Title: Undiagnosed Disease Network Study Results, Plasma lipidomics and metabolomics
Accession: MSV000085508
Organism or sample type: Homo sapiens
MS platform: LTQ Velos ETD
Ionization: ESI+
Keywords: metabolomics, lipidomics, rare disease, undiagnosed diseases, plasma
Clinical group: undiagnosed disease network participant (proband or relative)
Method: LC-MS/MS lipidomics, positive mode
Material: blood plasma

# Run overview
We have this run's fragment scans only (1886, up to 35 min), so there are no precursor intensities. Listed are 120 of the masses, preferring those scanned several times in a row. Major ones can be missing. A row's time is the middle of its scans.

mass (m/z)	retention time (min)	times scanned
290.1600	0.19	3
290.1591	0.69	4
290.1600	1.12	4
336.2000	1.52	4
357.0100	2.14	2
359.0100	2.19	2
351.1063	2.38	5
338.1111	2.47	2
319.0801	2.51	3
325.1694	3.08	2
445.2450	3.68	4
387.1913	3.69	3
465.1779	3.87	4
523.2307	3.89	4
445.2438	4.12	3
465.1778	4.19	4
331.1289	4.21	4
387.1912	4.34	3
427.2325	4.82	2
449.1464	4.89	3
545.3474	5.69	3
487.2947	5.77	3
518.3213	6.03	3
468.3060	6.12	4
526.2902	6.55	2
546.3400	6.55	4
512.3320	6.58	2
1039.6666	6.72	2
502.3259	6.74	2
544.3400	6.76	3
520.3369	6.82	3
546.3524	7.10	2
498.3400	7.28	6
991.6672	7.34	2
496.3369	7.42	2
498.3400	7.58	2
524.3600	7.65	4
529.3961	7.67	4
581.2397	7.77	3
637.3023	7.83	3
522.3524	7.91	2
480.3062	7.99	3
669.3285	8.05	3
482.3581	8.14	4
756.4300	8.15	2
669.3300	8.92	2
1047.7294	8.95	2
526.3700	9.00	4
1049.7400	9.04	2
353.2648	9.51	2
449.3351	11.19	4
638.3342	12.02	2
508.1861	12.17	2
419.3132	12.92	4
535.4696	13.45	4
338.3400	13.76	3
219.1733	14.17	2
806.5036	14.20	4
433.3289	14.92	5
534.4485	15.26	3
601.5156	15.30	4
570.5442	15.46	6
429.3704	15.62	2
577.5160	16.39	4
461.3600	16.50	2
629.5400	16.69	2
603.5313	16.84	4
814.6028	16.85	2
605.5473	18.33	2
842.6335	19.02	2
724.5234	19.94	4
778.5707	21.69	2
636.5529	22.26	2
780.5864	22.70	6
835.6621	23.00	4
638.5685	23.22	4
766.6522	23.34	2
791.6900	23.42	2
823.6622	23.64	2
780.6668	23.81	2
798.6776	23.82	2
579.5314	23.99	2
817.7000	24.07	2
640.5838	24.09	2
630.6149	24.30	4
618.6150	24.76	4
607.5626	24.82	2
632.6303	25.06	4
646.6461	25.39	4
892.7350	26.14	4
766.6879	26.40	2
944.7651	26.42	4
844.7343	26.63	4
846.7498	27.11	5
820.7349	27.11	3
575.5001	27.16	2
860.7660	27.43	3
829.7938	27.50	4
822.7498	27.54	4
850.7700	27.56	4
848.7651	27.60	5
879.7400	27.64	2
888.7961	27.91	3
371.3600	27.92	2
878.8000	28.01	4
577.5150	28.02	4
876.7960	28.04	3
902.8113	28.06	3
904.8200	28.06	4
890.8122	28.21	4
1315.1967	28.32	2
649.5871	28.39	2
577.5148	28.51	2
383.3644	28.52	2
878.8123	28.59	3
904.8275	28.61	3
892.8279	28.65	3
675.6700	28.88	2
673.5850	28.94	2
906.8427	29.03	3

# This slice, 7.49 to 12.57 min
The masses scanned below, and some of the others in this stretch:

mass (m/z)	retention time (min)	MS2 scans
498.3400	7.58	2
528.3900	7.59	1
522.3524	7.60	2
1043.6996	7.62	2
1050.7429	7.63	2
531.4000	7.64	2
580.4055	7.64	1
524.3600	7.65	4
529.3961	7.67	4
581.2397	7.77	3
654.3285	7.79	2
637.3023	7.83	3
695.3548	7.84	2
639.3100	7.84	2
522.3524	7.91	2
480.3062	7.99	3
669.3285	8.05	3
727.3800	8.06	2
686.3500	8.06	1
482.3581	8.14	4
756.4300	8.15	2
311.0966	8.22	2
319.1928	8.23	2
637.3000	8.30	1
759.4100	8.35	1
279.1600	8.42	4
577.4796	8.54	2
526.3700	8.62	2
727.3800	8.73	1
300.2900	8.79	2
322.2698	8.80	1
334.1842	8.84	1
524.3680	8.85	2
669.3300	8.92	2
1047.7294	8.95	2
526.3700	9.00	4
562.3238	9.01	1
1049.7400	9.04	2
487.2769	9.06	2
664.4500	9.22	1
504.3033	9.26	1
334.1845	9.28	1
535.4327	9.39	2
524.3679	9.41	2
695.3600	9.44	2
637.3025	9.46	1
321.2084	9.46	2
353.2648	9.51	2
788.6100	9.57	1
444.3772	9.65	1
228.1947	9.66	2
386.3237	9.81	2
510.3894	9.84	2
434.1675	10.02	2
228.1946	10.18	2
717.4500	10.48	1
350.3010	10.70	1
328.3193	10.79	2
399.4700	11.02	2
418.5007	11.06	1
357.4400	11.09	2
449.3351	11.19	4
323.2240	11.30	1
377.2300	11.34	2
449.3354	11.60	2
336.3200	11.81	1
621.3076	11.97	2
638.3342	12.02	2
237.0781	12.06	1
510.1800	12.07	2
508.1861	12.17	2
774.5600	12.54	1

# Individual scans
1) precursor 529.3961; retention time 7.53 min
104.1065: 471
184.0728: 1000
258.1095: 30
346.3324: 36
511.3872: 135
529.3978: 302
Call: Mass differences fit H2O to 511.3872. Candidate ion formulas, none certain: C32H53N2O4+, score 0.90. The first would be C32H52N2O4 as [M+H]+. Under C32H53N2O4+: assigned product ions: 511.3872 C32H51N2O3+, 104.1065 C5H14NO+.

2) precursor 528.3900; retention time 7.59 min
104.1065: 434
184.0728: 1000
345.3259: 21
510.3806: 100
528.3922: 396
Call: Small ions: 104.1065 C5H14NO+. Often a marker: 104.1065 (choline); isomers are possible. Candidate ion formulas, none certain: C28H55N3O4P+, score 0.08.

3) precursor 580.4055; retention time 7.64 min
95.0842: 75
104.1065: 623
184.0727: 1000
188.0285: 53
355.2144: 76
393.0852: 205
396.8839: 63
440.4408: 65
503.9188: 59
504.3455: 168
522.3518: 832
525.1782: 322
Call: Best ion formula, uncertain: C28H59N3O7P+. This scan alone may not settle the call. Confidence 0.72.
Peak assignments: 95.0842 C7H11+ | 104.1065 C5H14NO+ | 184.0727 C5H15NO4P+

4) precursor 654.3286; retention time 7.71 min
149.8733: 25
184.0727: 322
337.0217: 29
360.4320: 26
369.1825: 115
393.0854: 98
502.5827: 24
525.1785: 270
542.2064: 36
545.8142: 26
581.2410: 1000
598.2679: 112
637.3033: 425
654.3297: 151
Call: Best ion formula, uncertain: C33H54NO8P2+. Confidence 0.58.
Peak assignments: 184.0727 C5H15NO4P+ | 393.0854 C15H23O8P2+ | 525.1785 C25H35O8P2+ | 581.2410 C29H43O8P2+ loss of C4H11N | 598.2679 C29H46NO8P2+ loss of C4H8 | 637.3033 C33H51O8P2+ loss of NH3 | 654.3297 C33H54NO8P2+ precursor

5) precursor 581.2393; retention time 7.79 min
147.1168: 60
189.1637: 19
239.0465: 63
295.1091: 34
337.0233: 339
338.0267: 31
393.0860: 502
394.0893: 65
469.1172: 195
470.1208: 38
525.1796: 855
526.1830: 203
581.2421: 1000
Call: Small ions: 147.1168 C11H15+. Candidate ion formulas, none certain: C30H37N4O6S+, score 0.08.

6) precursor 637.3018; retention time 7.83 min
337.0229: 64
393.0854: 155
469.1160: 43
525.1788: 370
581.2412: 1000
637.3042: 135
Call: Best ion formula, uncertain: C33H51O8P2+. This ion alone may not settle the call. Confidence 0.70.
Peak assignments: 337.0229 C11H15O8P2+ | 393.0854 C15H23O8P2+ | 469.1160 C21H27O8P2+ | 525.1788 C25H35O8P2+ | 581.2412 C29H43O8P2+ loss of C4H8 | 637.3042 C33H51O8P2+ precursor

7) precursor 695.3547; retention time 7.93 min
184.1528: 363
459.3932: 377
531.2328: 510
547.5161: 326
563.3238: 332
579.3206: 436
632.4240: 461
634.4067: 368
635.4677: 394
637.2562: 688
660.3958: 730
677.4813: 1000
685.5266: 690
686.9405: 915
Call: Best ion formula, uncertain: C35H57N2O8P2+. This ion alone may not settle the call. Much of the strong signal is not assigned to this ion.

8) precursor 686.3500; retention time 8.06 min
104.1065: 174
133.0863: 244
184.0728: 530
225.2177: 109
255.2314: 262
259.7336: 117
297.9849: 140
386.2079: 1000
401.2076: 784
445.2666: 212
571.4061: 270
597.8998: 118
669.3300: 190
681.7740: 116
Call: Small ions: 104.1065 C5H14NO+. Often a marker: 104.1065 (choline); isomers are possible. Candidate ion formulas, none certain: C32H57NNaO11S+, score 0.27.

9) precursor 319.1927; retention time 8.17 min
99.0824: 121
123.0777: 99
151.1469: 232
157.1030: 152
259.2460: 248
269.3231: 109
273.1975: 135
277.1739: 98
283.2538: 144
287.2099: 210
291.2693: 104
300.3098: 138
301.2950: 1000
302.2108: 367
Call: Best ion formula, uncertain: C15H28NO6+. The selected precursor is its M+1 isotope peak.

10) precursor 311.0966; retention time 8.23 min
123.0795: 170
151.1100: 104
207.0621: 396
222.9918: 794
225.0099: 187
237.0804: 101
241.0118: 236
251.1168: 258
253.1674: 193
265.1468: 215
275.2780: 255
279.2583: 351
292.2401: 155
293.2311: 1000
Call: Likely siloxane background ion. This scan alone may not settle the call. Confidence 0.93.

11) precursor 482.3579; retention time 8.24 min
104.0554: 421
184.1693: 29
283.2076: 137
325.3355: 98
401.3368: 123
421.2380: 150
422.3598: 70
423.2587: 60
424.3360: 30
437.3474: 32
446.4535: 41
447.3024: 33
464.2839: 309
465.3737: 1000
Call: Best ion formula, uncertain: C24H53NO6P+. This scan alone may not settle the call. Much of the strong signal is not assigned to this ion.

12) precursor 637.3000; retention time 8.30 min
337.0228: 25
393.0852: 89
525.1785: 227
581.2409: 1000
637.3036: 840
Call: Candidate ion formulas, none certain: C27H50NaO15+, score 0.66. The first would be C27H50O15 as [M+Na]+. Under C27H50NaO15+: assigned product ions: 581.2409 C23H42NaO15+, 525.1785 C19H34NaO15+, 393.0852 C11H21O15+.

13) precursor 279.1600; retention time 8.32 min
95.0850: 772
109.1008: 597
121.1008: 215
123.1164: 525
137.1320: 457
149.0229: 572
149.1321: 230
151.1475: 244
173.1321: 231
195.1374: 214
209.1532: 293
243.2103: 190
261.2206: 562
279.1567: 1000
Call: Small ions: 173.1321 C13H17+, 151.1475 C11H19+, 149.1321 C11H17+, 137.1320 C10H17+, 123.1164 C9H15+, 121.1008 C9H13+, 109.1008 C8H13+, 95.0850 C7H11+.

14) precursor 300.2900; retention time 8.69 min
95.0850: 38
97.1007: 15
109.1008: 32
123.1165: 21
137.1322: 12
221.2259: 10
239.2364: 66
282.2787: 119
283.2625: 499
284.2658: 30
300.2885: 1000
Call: Likely formula C18H37NO2 ([M+H]+, ion C18H38NO2+). Confidence 0.74.
Chance of each structure for C18H37NO2 [M+H]+: Palmitoylethanolamide, CCCCCCCCCCCCCCCC(=O)NCCO: 0.19 | not listed: 0.81
Peak assignments: 95.0850 C7H11+ | 109.1008 C8H13+ | 123.1165 C9H15+ | 239.2364 C16H31O+ loss of C2H7NO | 282.2787 C18H36NO+ loss of H2O | 283.2625 C18H35O2+ loss of NH3 | 300.2885 C18H38NO2+ precursor

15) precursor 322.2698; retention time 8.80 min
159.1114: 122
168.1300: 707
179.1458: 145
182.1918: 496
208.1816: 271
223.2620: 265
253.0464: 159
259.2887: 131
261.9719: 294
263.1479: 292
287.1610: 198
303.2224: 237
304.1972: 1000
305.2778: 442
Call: Ion formula C18H37NNaO2+; adduct and structure open. This ion alone may not settle the call. Much of the strong signal is not assigned to this ion.

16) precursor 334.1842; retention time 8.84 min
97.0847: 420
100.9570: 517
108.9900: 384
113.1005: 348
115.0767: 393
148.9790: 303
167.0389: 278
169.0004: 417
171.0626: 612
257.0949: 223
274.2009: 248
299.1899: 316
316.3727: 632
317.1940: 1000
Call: Ion formula C15H28NO7+; adduct and structure open. This scan alone may not settle the call. Much of the strong signal is not assigned to this ion.

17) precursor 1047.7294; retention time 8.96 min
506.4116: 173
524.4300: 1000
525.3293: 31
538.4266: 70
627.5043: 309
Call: Ion formula C52H109N2O14P2+; adduct and structure open. This scan alone may not settle the call. Much of the strong signal is not assigned to this ion.

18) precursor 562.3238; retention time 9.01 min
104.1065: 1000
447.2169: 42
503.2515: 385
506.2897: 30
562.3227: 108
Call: A weak lead: LPC 18:0, C26H54NO7P, [M+K]+. Confidence 0.69.
Peak assignments: 104.1065 C5H14NO+ | 503.2515 C23H45KO7P+ loss of C3H9N | 562.3227 C26H54KNO7P+ precursor

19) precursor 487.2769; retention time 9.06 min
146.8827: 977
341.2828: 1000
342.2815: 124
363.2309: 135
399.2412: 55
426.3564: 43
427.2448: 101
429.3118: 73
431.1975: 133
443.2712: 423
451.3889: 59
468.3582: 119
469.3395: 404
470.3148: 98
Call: Best ion formula, uncertain: C23H45NaO7P+. This scan alone may not settle the call.

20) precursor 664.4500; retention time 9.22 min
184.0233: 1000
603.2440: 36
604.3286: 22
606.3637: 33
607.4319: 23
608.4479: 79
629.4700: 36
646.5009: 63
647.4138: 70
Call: Best ion formula, uncertain: C34H67NO9P+. This scan alone may not settle the call. Confidence 0.70.
Peak assignments: 184.0233 C7H6NO5+

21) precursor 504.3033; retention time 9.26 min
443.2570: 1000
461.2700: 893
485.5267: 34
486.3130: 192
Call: Ion formula C23H48NNaO7P+; adduct and structure open. This scan alone may not settle the call. Much of the strong signal is not assigned to this ion.

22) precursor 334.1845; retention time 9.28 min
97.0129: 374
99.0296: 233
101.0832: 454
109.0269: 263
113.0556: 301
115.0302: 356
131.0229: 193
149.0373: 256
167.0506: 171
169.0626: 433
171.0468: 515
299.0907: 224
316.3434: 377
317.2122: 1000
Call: No confident match or formula.

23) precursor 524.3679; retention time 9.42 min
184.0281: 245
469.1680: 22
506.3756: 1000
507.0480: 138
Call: Best ion formula, uncertain: C26H55NO7P+. Much of the strong signal is not assigned to this ion.

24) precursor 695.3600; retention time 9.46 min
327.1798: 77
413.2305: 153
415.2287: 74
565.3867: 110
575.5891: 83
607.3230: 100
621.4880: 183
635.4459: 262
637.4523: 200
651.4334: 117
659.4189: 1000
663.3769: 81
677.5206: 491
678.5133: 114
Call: Best ion formula, uncertain: C36H55O13+. Much of the strong signal is not assigned to this ion.

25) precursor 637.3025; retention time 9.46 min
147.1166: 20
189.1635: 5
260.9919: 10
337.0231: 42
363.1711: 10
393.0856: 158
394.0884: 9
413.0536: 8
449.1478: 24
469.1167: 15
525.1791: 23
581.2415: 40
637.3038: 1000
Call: Mass differences fit C4H8 to 581.2415. Small ions: 147.1166 C11H15+.

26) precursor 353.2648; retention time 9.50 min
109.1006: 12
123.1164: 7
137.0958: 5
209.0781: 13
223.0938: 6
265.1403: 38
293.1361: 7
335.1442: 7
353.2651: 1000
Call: Small ions: 137.0958 C9H13O+, 123.1164 C9H15+, 109.1006 C8H13+.

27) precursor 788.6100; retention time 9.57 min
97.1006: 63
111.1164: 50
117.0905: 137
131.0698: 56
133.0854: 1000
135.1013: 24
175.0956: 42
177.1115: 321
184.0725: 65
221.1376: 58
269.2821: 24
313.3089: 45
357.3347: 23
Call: Small ions: 133.0854 C6H13O3+, 131.0698 C6H11O3+, 117.0905 C6H13O2+, 111.1164 C8H15+, 97.1006 C7H13+. Often a marker: 133.0854 (polyethylene glycol unit); isomers are possible.

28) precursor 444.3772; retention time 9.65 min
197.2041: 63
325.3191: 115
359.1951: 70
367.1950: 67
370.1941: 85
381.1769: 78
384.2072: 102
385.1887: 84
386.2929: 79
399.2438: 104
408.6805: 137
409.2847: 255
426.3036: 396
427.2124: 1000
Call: Best ion formula, uncertain: C24H50N3O4+. This scan alone may not settle the call. Much of the strong signal is not assigned to this ion.

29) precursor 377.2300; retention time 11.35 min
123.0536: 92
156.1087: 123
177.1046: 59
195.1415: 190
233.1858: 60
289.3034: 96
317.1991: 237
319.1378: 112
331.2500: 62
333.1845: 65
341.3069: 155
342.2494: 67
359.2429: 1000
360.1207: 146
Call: Best ion formula, uncertain: C22H33O5+. This scan alone may not settle the call. Much of the strong signal is not assigned to this ion.

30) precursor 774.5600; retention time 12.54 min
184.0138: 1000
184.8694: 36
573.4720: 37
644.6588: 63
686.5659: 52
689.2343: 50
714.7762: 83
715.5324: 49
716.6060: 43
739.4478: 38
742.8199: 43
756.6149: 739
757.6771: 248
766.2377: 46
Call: Best ion formula, uncertain: C42H81NO9P+.

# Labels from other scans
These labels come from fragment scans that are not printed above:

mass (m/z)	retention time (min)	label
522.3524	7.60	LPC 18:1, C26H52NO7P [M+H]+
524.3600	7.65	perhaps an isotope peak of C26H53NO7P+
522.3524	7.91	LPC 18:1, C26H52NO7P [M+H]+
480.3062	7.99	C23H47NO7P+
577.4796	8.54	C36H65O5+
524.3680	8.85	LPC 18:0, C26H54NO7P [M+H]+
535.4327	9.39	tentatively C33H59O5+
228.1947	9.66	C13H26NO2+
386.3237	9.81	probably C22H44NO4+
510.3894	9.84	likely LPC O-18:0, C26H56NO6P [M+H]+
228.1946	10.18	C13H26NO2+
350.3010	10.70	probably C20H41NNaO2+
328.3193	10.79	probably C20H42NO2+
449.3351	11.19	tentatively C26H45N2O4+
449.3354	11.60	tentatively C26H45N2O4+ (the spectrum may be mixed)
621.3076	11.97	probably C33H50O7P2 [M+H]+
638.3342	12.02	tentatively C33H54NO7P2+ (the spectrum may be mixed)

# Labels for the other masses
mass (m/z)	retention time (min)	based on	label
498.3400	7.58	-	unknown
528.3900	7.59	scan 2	unknown
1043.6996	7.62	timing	probably [2M+H]+ of the molecule that gives 522.3524 (LPC 18:1)
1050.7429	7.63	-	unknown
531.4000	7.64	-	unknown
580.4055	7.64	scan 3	tentatively C28H59N3O7P+
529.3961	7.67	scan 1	unknown
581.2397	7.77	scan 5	unknown
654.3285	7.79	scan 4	tentatively C33H54NO8P2+
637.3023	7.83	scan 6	tentatively C33H51O8P2+
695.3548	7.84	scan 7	tentatively C35H57N2O8P2+ (the spectrum may be mixed)
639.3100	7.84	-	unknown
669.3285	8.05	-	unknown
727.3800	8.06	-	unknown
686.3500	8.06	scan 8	unknown
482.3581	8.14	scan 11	tentatively C24H53NO6P+ (the spectrum may be mixed)
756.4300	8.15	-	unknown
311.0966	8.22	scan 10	probably a siloxane background ion
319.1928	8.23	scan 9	perhaps an isotope peak of C15H28NO6+
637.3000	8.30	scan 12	unknown
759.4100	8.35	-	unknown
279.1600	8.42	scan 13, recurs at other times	unknown (perhaps background, or a peak's tail)
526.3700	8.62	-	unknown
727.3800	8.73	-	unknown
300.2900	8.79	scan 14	probably C18H37NO2 [M+H]+
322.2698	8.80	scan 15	probably C18H37NNaO2+ (the spectrum may be mixed)
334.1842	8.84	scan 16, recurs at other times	probably C15H28NO7+ (the spectrum may be mixed) (perhaps background, or a peak's tail)
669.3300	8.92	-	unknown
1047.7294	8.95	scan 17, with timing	probably [2M+H]+ of the molecule that gives 562.3238 (tentatively LPC 18:0)
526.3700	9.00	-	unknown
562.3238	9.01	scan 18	tentatively LPC 18:0, C26H54NO7P [M+K]+
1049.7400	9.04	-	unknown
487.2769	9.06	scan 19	tentatively C23H45NaO7P+
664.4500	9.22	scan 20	tentatively C34H67NO9P+
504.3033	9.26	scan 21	probably C23H48NNaO7P+ (the spectrum may be mixed)
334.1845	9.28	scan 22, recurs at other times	unknown (perhaps background, or a peak's tail)
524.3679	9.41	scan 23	tentatively C26H55NO7P+ (the spectrum may be mixed)
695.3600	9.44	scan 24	tentatively C36H55O13+ (the spectrum may be mixed)
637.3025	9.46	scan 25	unknown
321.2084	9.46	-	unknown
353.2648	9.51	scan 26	unknown
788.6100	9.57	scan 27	unknown
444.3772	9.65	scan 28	tentatively C24H50N3O4+ (the spectrum may be mixed)
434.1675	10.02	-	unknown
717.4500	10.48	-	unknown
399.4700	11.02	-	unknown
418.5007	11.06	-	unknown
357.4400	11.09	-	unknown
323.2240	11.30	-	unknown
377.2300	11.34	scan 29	tentatively C22H33O5+ (the spectrum may be mixed)
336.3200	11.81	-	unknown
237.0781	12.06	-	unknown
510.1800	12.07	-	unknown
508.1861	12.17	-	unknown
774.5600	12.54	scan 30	tentatively C42H81NO9P+

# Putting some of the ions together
- At 7.60 min, 2 masses probably come from one molecule, LPC 18:1 (C26H52NO7P): 522.3524 [M+H]+ and 1043.6996 [2M+H]+.
- At 9.01 min, 2 masses probably come from one molecule, tentatively LPC 18:0 (C26H54NO7P): 562.3238 [M+K]+ and 1047.7294 [2M+H]+.